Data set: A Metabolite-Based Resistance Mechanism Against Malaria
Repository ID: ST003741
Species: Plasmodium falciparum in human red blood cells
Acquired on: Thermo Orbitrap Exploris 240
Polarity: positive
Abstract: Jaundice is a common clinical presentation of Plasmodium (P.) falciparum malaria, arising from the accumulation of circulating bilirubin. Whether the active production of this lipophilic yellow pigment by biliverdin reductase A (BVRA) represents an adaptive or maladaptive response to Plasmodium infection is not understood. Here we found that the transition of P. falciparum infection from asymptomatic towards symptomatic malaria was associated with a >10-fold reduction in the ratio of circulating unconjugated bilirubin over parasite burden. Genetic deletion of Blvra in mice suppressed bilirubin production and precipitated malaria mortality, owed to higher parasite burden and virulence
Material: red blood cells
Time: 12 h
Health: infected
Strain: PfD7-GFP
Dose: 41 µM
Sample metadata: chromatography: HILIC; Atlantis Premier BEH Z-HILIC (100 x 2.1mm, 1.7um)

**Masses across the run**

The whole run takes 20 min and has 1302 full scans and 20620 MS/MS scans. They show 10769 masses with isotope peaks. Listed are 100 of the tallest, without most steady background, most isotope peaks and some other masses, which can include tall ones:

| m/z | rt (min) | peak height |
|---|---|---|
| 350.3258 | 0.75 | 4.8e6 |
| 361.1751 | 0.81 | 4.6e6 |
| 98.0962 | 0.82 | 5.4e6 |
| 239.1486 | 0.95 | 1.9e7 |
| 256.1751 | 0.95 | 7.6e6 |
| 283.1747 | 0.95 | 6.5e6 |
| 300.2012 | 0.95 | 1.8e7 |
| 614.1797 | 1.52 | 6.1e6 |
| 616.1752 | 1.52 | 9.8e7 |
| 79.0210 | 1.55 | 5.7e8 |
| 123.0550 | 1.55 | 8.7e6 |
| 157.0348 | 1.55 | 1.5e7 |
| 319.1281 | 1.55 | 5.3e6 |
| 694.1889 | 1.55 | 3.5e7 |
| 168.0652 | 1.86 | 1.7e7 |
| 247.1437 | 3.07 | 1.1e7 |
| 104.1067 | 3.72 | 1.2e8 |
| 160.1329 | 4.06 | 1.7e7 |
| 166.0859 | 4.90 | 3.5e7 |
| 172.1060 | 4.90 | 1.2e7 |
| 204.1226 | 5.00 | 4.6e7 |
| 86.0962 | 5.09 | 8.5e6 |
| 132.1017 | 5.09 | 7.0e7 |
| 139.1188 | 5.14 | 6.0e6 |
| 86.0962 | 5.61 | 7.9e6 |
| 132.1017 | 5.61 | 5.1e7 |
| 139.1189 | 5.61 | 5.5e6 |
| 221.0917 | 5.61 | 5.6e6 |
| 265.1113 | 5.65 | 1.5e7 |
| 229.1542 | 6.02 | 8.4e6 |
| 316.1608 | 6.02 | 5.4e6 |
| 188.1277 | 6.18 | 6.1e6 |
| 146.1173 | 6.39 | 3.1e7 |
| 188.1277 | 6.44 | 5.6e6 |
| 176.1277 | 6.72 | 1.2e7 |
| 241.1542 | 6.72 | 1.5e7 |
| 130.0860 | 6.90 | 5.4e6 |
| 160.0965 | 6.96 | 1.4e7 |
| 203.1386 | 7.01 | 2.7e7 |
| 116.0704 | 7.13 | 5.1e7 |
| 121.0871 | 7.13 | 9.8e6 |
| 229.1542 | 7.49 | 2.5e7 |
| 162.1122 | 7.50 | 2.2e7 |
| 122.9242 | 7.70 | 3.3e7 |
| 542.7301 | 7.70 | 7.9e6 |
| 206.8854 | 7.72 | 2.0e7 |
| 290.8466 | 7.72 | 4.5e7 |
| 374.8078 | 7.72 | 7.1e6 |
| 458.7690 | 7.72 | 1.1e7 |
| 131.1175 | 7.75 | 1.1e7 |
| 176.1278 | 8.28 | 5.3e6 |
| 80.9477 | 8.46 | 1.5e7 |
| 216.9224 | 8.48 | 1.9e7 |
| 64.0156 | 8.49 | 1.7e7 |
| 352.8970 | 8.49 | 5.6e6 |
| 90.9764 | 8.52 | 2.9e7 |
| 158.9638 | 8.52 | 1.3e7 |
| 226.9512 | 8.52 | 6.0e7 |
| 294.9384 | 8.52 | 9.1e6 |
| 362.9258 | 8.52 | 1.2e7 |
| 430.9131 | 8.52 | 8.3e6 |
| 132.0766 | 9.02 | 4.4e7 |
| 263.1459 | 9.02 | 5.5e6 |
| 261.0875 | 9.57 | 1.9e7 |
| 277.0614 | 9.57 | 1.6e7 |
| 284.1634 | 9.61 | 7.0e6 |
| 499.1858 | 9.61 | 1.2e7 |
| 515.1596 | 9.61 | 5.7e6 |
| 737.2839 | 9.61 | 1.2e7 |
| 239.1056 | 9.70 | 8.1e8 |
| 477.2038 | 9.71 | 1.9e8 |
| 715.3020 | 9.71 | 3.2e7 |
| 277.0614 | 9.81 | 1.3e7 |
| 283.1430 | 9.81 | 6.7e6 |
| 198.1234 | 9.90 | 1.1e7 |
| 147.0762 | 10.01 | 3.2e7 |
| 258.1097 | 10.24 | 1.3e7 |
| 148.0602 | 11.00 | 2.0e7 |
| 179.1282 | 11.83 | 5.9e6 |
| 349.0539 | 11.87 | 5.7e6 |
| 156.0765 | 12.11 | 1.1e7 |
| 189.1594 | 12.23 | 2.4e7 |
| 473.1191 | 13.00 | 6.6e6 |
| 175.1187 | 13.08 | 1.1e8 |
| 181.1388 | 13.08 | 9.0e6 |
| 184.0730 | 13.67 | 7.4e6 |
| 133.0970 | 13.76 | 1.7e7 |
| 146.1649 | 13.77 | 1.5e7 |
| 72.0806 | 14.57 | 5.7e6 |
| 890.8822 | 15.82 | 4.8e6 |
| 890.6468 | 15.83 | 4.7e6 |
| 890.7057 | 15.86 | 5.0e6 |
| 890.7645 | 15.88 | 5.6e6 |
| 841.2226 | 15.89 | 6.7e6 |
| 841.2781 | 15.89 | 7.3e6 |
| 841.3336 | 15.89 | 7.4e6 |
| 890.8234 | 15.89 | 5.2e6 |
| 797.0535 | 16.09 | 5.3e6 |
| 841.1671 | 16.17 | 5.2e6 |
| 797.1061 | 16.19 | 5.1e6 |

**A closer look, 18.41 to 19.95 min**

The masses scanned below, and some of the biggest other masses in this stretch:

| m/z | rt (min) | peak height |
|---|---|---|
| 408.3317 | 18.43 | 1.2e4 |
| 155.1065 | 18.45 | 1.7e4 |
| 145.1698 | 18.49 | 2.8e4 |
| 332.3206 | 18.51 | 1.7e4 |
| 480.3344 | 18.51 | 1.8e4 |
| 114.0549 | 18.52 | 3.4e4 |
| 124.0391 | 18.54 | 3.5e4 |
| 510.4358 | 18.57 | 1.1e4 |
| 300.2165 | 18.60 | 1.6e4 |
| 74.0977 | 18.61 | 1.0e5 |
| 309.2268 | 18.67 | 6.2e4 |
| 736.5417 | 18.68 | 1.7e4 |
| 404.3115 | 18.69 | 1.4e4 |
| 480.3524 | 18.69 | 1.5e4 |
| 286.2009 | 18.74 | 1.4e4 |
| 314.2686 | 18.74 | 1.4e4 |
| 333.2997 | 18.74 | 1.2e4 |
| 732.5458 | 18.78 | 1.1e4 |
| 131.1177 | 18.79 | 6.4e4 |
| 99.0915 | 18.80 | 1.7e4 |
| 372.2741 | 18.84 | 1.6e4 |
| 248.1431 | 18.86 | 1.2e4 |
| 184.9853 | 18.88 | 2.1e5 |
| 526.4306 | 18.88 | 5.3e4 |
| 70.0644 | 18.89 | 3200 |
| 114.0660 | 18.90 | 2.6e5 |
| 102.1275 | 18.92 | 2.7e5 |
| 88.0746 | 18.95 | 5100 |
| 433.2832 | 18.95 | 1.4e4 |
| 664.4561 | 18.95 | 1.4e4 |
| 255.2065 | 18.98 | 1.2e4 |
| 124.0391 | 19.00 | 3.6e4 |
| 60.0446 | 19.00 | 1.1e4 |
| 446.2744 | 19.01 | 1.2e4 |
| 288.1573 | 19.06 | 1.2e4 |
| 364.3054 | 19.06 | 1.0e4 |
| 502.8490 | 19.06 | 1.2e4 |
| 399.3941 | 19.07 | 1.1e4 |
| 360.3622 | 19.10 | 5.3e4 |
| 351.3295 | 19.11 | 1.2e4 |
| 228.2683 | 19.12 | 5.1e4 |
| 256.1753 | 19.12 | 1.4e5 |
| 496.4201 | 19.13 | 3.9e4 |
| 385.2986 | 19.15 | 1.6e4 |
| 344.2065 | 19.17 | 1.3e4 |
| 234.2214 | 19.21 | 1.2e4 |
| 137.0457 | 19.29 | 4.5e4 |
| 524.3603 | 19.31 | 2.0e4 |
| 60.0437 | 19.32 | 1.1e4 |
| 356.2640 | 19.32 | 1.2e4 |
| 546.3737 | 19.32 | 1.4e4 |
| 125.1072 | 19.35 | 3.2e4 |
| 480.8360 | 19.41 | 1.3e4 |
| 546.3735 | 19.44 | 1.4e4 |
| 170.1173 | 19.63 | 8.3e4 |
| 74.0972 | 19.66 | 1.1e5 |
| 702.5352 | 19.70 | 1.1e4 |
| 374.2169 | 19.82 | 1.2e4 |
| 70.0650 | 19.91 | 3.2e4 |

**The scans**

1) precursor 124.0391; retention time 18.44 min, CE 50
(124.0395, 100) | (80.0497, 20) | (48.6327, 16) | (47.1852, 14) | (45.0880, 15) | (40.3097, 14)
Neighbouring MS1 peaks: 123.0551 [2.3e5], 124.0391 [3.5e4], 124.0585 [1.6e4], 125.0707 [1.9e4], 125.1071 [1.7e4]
Ion formula C6H6NO2+; adduct and structure open. A better scan would help confirm this.

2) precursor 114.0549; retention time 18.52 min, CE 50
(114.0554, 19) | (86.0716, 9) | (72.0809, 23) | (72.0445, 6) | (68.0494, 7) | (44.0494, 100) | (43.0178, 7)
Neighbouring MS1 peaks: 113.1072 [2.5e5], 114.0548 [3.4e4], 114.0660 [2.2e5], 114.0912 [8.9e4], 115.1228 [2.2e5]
C5H8NO2+; most likely C5H7NO2 as [M+H]+. No structure assigned. Class: Carboxylic acids and derivatives. The spectrum may be mixed.
Peak formulas, by exact mass: 114.0554: C5H8NO2+ precursor | 72.0445: C3H6NO+ loss of C2H2O | 68.0494: C4H6N+ loss of CH2O2 | 44.0494: C2H6N+ loss of C3H2O2 | 43.0178: C2H3O+ loss of C3H5NO
Ranked candidates for C5H7NO2 [M+H]+: Propargylglycine, C#CCC(N)C(=O)O 0.12 | 2,5-Dihydro-1H-pyrrole-2-carboxylic acid, O=C(O)C1C=CCN1 0.12 | Acetic acid, 2-(prop-2-ynylamino)-, C#CCNCC(=O)O 0.08 | other 0.68

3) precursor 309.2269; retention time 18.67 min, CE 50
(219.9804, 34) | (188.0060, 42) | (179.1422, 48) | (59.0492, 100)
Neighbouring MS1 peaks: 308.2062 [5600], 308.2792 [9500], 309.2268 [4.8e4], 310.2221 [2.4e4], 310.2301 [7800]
Ion formula C15H33O6+; adduct and structure open.
Peak formulas, by exact mass: 179.1422: C12H19O+ | 59.0492: C3H7O+
Ranked candidates for C15H32O6 [M+H]+: PPG (5), CC(O)COC(C)COC(C)COC(C)COC(C)CO 0.42 | other 0.58

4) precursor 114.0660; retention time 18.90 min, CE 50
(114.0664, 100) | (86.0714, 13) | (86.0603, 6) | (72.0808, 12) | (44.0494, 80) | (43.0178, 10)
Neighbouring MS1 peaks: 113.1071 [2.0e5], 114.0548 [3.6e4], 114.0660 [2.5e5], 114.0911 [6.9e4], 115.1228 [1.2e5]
Likely Creatinine, CN1CC(=O)NC1=N (C4H7N3O, [M+H]+). Class: Carboxylic acids and derivatives.
Peak formulas, by exact mass: 114.0664: C4H8N3O+ precursor | 86.0714: C3H8N3+ loss of CO | 44.0494: C2H6N+ loss of C2H2N2O | 43.0178: C2H3O+ loss of C2H5N3
Ranked candidates for C4H7N3O [M+H]+: Creatinine, CN1CC(=O)NC1=N 0.87 | other 0.13

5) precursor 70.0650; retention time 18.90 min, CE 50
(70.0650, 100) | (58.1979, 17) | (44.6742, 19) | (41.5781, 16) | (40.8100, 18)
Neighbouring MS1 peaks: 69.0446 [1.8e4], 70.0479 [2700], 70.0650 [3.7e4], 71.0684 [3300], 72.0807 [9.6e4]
Ion formula C4H8N+; adduct and structure open. May be an in-source fragment.

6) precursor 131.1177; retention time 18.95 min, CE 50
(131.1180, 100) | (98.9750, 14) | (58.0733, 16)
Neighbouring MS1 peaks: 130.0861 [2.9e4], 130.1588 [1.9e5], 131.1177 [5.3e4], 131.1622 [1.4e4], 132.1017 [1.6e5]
Ion formula C6H15N2O+; adduct and structure open. A better scan would help confirm this.

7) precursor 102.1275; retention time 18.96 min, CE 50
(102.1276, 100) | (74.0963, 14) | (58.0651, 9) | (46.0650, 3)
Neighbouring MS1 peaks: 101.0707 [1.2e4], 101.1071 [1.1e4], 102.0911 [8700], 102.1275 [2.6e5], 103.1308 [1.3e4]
Likely Triethylamine, CCN(CC)CC (C6H15N, [M+H]+). Class: Organonitrogen compounds.
Peak formulas, by exact mass: 102.1276: C6H16N+ precursor | 74.0963: C4H12N+ loss of C2H4 | 58.0651: C3H8N+ loss of C3H8 | 46.0650: C2H8N+ loss of C4H8
Ranked candidates for C6H15N [M+H]+: Triethylamine, CCN(CC)CC 0.71 | other 0.29

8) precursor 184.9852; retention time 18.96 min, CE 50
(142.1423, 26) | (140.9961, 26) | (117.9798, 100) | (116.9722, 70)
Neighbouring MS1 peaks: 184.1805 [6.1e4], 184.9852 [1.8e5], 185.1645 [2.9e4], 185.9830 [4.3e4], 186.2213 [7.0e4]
Reads as inorganic or metal-containing ion.

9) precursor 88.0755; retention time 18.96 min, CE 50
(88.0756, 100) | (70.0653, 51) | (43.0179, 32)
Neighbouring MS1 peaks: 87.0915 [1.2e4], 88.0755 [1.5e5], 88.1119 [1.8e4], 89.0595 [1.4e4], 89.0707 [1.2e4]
C4H10NO+; most likely C4H9NO as [M+H]+. No structure assigned.
Peak formulas, by exact mass: 88.0756: C4H10NO+ precursor | 70.0653: C4H8N+ loss of H2O | 43.0179: C2H3O+ loss of C2H7N
Ranked candidates for C4H9NO [M+H]+: Dimethylacetamide, CC(=O)N(C)C 0.24 | 3-aminobutan-2-one, CC(=O)C(C)N 0.07 | pyrrolidin-3-ol, OC1CCNC1 0.04 | 2-(1-Aziridinyl)ethanol, OCCN1CC1 0.03 | other 0.62

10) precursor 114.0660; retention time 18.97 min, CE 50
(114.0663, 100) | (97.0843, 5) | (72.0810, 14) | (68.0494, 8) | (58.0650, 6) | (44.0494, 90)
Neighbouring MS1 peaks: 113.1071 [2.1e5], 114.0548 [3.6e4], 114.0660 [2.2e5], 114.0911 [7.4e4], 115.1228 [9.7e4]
Likely Creatinine, CN1CC(=O)NC1=N (C4H7N3O, [M+H]+). Class: Carboxylic acids and derivatives.
Peak formulas, by exact mass: 114.0663: C4H8N3O+ precursor | 58.0650: C3H8N+ loss of CN2O | 44.0494: C2H6N+ loss of C2H2N2O
Ranked candidates for C4H7N3O [M+H]+: Creatinine, CN1CC(=O)NC1=N 0.85 | other 0.15

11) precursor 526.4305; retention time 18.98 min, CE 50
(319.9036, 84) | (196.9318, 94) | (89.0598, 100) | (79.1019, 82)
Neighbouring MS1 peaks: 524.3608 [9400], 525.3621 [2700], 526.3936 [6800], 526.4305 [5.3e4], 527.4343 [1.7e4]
Best ion formula, uncertain: C27H60NO8+. A better scan would help confirm this. Some main peaks are unassigned, so the spectrum may be mixed.

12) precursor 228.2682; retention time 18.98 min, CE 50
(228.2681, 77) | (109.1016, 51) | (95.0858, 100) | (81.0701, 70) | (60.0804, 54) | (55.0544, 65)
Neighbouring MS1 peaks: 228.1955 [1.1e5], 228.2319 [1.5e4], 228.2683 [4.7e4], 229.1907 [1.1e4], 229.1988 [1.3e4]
Ion formula C15H34N+; adduct and structure open. The spectrum may be mixed.

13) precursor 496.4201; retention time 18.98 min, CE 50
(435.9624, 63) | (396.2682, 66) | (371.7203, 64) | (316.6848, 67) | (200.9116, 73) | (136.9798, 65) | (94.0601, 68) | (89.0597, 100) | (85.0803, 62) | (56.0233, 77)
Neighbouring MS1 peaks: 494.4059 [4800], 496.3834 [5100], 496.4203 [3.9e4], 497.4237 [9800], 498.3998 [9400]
Ion formula C26H58NO7+; adduct and structure open. A better scan would help confirm this. Some main peaks are unassigned, so the spectrum may be mixed.

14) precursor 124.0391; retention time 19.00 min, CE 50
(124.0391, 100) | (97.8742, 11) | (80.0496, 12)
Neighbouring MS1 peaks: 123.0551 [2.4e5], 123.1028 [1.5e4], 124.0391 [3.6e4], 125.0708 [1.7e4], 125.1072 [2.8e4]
C6H6NO2+; most likely C6H5NO2 as [M+H]+. No structure assigned. A better scan would help confirm this. The spectrum may be mixed.
Peak formulas, by exact mass: 124.0391: C6H6NO2+ precursor | 80.0496: C5H6N+ loss of CO2
Ranked candidates for C6H5NO2 [M+H]+: nicotinic acid, O=C(O)c1cccnc1 0.35 | Picolinic acid, O=C(O)c1ccccn1 0.14 | Isonicotinic acid, O=C(O)c1ccncc1 0.08 | other 0.43

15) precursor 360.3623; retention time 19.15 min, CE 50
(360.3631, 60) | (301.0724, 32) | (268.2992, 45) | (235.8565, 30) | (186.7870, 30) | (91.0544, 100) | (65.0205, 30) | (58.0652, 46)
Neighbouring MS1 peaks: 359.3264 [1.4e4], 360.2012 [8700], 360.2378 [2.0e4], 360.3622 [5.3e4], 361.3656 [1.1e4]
[M]+ of C25H46N: Cetalkonium, CCCCCCCCCCCCCCCC[N+](C)(C)Cc1ccccc1, or an isomer much like it. Class: Benzene and substituted derivatives.
Peak formulas, by exact mass: 360.3631: C25H46N+ precursor | 268.2992: C18H38N+ loss of C7H8 | 91.0544: C7H7+ | 58.0652: C3H8N+
Ranked candidates for C25H46N [M]+: Cetalkonium, CCCCCCCCCCCCCCCC[N+](C)(C)Cc1ccccc1 0.46 | other 0.54

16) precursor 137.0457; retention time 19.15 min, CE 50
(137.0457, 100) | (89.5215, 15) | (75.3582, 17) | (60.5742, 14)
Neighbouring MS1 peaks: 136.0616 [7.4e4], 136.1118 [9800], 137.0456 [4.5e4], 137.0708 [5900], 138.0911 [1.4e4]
Best ion formula, uncertain: C5H5N4O+. A better scan would help confirm this.

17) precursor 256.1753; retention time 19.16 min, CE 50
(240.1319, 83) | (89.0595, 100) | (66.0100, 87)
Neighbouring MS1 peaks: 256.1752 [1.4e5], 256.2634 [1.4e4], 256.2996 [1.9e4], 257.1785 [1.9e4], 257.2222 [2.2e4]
Ion formula C10H26NO6+; adduct and structure open. Another ion of the same compound would help confirm this.
Peak formulas, by exact mass: 89.0595: C4H9O2+ | 66.0100: C4H2O+•

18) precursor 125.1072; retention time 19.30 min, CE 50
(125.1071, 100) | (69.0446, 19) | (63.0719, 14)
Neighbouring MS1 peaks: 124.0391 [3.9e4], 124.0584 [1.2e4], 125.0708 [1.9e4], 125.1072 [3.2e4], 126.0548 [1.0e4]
Best ion formula, uncertain: C7H13N2+. A better scan would help confirm this.
Peak formulas, by exact mass: 125.1071: C7H13N2+ precursor | 69.0446: C3H5N2+ loss of C4H8

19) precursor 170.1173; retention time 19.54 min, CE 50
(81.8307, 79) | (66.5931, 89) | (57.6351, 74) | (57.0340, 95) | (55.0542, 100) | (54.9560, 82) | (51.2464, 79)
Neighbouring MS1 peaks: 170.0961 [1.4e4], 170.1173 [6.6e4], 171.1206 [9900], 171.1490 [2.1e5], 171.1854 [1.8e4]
Ion formula C9H16NO2+; adduct and structure open. Some main peaks are unassigned, so the spectrum may be mixed.

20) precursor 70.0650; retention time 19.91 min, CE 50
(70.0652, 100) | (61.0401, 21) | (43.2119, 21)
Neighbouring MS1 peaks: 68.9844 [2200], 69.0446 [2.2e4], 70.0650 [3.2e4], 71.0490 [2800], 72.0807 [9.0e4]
Ion formula C4H8N+; adduct and structure open. Another ion of the same compound would help confirm this.

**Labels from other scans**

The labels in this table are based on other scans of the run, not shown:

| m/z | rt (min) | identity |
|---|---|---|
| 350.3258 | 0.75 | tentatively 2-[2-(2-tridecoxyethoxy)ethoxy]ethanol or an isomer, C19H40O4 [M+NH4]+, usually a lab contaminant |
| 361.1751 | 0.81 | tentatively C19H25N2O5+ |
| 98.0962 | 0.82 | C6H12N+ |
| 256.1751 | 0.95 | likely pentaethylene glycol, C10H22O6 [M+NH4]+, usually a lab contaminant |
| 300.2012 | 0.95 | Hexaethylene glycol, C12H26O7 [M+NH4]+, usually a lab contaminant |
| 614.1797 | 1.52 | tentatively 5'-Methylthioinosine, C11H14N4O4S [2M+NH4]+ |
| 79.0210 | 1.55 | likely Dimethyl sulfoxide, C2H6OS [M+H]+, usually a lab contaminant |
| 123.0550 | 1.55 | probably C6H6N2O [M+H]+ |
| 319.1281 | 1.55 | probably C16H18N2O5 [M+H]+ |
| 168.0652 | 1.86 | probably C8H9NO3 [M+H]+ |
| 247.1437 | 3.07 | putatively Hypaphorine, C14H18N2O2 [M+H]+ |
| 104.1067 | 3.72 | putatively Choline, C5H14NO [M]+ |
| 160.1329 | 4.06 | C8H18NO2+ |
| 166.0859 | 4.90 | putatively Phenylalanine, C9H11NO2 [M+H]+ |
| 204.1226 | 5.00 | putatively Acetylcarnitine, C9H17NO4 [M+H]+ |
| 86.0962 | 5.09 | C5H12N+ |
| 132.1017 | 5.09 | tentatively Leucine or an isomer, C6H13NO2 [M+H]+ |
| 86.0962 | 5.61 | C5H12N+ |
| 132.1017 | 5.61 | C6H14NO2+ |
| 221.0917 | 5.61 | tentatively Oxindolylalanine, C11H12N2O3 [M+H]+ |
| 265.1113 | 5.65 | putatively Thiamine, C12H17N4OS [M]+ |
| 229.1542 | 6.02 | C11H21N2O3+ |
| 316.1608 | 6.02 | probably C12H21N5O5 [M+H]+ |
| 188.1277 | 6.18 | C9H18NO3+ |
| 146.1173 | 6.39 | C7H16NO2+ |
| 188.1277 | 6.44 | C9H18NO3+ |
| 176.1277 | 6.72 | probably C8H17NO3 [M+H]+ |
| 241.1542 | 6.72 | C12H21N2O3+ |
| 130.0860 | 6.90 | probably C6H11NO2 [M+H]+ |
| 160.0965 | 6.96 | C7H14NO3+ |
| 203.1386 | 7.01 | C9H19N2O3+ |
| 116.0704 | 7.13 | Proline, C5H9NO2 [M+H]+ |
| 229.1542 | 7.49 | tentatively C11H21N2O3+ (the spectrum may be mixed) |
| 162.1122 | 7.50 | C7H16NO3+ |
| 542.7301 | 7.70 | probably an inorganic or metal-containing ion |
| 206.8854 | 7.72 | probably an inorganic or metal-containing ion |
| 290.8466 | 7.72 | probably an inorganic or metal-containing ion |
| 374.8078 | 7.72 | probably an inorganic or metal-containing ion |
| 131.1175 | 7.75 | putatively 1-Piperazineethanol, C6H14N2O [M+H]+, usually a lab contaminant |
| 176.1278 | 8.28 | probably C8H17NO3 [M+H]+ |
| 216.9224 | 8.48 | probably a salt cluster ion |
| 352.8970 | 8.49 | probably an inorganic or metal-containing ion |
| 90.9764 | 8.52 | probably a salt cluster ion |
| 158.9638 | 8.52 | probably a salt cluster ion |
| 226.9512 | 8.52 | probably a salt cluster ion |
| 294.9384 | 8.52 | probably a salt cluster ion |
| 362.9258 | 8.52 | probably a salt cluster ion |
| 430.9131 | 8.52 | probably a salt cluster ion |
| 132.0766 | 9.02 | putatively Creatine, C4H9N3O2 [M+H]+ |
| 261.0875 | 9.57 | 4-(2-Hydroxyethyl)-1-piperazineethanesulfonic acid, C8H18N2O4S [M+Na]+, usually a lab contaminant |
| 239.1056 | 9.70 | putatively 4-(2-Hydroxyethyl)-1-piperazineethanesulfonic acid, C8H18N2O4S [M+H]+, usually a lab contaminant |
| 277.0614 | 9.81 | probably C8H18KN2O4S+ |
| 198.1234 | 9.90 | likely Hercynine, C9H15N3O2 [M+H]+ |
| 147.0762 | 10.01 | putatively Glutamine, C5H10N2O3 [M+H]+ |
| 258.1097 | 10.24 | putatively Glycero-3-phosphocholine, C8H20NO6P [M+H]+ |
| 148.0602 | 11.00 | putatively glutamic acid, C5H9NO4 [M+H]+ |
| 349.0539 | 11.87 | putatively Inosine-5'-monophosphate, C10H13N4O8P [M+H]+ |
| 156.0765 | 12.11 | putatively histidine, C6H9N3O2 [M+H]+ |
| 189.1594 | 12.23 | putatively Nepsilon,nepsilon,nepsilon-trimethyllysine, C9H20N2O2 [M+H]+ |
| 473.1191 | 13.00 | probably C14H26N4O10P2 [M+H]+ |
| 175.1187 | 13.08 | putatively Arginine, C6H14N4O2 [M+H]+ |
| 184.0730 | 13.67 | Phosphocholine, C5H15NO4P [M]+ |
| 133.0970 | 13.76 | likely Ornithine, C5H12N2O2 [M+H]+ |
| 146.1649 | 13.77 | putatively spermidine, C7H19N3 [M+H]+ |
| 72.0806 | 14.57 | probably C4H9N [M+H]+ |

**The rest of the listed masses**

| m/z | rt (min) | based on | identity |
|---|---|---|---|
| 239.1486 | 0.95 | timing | probably [M+H]+ of the molecule that gives 256.1751 (likely pentaethylene glycol), usually a lab contaminant |
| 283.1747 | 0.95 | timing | probably [M+H]+ of the molecule that gives 300.2012 (Hexaethylene glycol), usually a lab contaminant |
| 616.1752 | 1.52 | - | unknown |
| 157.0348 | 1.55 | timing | probably [2M+H]+ of the molecule that gives 79.0210 (likely Dimethyl sulfoxide), usually a lab contaminant |
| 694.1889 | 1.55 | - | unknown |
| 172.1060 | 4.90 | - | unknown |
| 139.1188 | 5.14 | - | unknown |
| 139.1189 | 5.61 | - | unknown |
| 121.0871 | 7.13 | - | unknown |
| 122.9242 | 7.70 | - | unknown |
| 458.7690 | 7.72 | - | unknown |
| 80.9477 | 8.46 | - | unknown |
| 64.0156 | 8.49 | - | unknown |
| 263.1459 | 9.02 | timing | probably [2M+H]+ of the molecule that gives 132.0766 (putatively Creatine) |
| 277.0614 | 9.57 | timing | probably [M+K]+ of the molecule that gives 261.0875 (C8H18N2O4S), usually a lab contaminant |
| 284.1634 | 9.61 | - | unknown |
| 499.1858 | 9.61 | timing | probably [2M+Na]+ of the molecule that gives 261.0875 (C8H18N2O4S), usually a lab contaminant |
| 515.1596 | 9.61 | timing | probably [2M+K]+ of the molecule that gives 261.0875 (C8H18N2O4S), usually a lab contaminant |
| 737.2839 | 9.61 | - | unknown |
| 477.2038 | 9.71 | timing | probably [2M+H]+ of the molecule that gives 239.1056 (C8H18N2O4S), usually a lab contaminant |
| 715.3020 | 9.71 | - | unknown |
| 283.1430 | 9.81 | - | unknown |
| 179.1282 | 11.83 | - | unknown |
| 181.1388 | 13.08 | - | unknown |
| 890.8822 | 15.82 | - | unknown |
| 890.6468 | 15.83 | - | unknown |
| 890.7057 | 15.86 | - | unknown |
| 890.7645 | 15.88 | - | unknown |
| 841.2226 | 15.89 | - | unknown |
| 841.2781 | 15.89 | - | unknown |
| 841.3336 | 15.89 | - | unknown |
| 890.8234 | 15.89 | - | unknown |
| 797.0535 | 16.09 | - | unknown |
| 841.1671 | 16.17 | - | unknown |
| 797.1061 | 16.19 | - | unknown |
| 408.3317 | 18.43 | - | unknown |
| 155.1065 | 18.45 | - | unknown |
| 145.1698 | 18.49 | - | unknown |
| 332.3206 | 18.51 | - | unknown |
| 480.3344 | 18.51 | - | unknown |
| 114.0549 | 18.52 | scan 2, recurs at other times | probably C5H7NO2 [M+H]+ (the spectrum may be mixed) (perhaps background, or a peak's tail) |
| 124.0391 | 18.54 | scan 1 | probably C6H6NO2+ |
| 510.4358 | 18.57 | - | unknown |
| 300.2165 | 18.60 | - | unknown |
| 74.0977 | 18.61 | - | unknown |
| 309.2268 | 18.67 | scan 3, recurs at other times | C15H33O6+ (perhaps background, or a peak's tail) |
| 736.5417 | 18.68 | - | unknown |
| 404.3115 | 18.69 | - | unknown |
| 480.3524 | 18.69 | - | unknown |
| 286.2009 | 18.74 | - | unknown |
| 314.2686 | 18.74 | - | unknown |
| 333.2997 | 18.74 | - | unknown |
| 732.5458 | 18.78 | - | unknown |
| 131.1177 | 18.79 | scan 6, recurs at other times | probably C6H15N2O+ (perhaps background, or a peak's tail) |
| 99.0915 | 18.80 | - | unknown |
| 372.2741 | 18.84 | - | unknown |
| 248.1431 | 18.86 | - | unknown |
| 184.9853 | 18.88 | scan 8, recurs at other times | probably an inorganic or metal-containing ion (perhaps background, or a peak's tail) |
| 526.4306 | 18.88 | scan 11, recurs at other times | tentatively C27H60NO8+ (the spectrum may be mixed) (perhaps background, or a peak's tail) |
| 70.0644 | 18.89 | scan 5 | probably C4H8N+ |
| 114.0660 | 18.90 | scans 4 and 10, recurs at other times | likely Creatinine, C4H7N3O [M+H]+ (perhaps background, or a peak's tail) |
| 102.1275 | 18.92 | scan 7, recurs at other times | likely Triethylamine, C6H15N [M+H]+, usually a lab contaminant (perhaps background, or a peak's tail) |
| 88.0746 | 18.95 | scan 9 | probably C4H9NO [M+H]+ |
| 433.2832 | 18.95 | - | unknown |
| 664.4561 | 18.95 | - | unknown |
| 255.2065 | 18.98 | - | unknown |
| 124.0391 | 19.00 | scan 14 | probably C6H5NO2 [M+H]+ (the spectrum may be mixed) |
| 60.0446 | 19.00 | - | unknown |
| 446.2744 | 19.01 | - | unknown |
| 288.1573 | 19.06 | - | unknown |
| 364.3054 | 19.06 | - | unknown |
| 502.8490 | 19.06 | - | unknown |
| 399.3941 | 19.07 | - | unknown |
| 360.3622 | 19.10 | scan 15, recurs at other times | Cetalkonium or an isomer, C25H46N [M]+, usually a lab contaminant (perhaps background, or a peak's tail) |
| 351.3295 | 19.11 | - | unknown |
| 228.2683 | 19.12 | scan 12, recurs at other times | probably C15H34N+ (the spectrum may be mixed) (perhaps background, or a peak's tail) |
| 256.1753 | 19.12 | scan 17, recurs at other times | probably C10H26NO6+ (perhaps background, or a peak's tail) |
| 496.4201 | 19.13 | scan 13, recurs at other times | probably C26H58NO7+ (the spectrum may be mixed) (perhaps background, or a peak's tail) |
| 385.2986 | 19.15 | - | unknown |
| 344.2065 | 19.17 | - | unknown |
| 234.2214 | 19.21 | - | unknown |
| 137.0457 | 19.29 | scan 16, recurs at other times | tentatively C5H5N4O+ (perhaps background, or a peak's tail) |
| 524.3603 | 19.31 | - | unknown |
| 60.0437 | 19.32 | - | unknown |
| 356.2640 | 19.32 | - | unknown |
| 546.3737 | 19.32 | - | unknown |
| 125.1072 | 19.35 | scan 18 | tentatively C7H13N2+ |
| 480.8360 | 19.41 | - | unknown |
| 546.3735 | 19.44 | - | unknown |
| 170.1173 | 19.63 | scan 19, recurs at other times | probably C9H16NO2+ (the spectrum may be mixed) (perhaps background, or a peak's tail) |
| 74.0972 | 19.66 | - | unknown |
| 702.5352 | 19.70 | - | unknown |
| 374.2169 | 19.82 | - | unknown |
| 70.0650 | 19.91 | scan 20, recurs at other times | probably C4H8N+ (perhaps background, or a peak's tail) |

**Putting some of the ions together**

- At 0.95 min, 2 masses probably come from one molecule, Hexaethylene glycol (C12H26O7), usually a lab contaminant: 300.2012 [M+NH4]+ and 283.1747 [M+H]+.
- At 0.95 min, 2 masses probably come from one molecule, likely pentaethylene glycol (C10H22O6), usually a lab contaminant: 256.1751 [M+NH4]+ and 239.1486 [M+H]+.
- At 1.55 min, 2 masses probably come from one molecule, likely Dimethyl sulfoxide (C2H6OS), usually a lab contaminant: 79.0210 [M+H]+ and 157.0348 [2M+H]+.
- At 9.02 min, 2 masses probably come from one molecule, putatively Creatine (C4H9N3O2): 132.0766 [M+H]+ and 263.1459 [2M+H]+.
- At 9.57 min, 4 masses probably come from one molecule, 4-(2-Hydroxyethyl)-1-piperazineethanesulfonic acid (C8H18N2O4S), usually a lab contaminant: 261.0875 [M+Na]+, 277.0614 [M+K]+, 499.1858 [2M+Na]+ and 515.1596 [2M+K]+.
- At 9.70 min, 2 masses probably come from one molecule, putatively 4-(2-Hydroxyethyl)-1-piperazineethanesulfonic acid (C8H18N2O4S), usually a lab contaminant: 239.1056 [M+H]+ and 477.2038 [2M+H]+.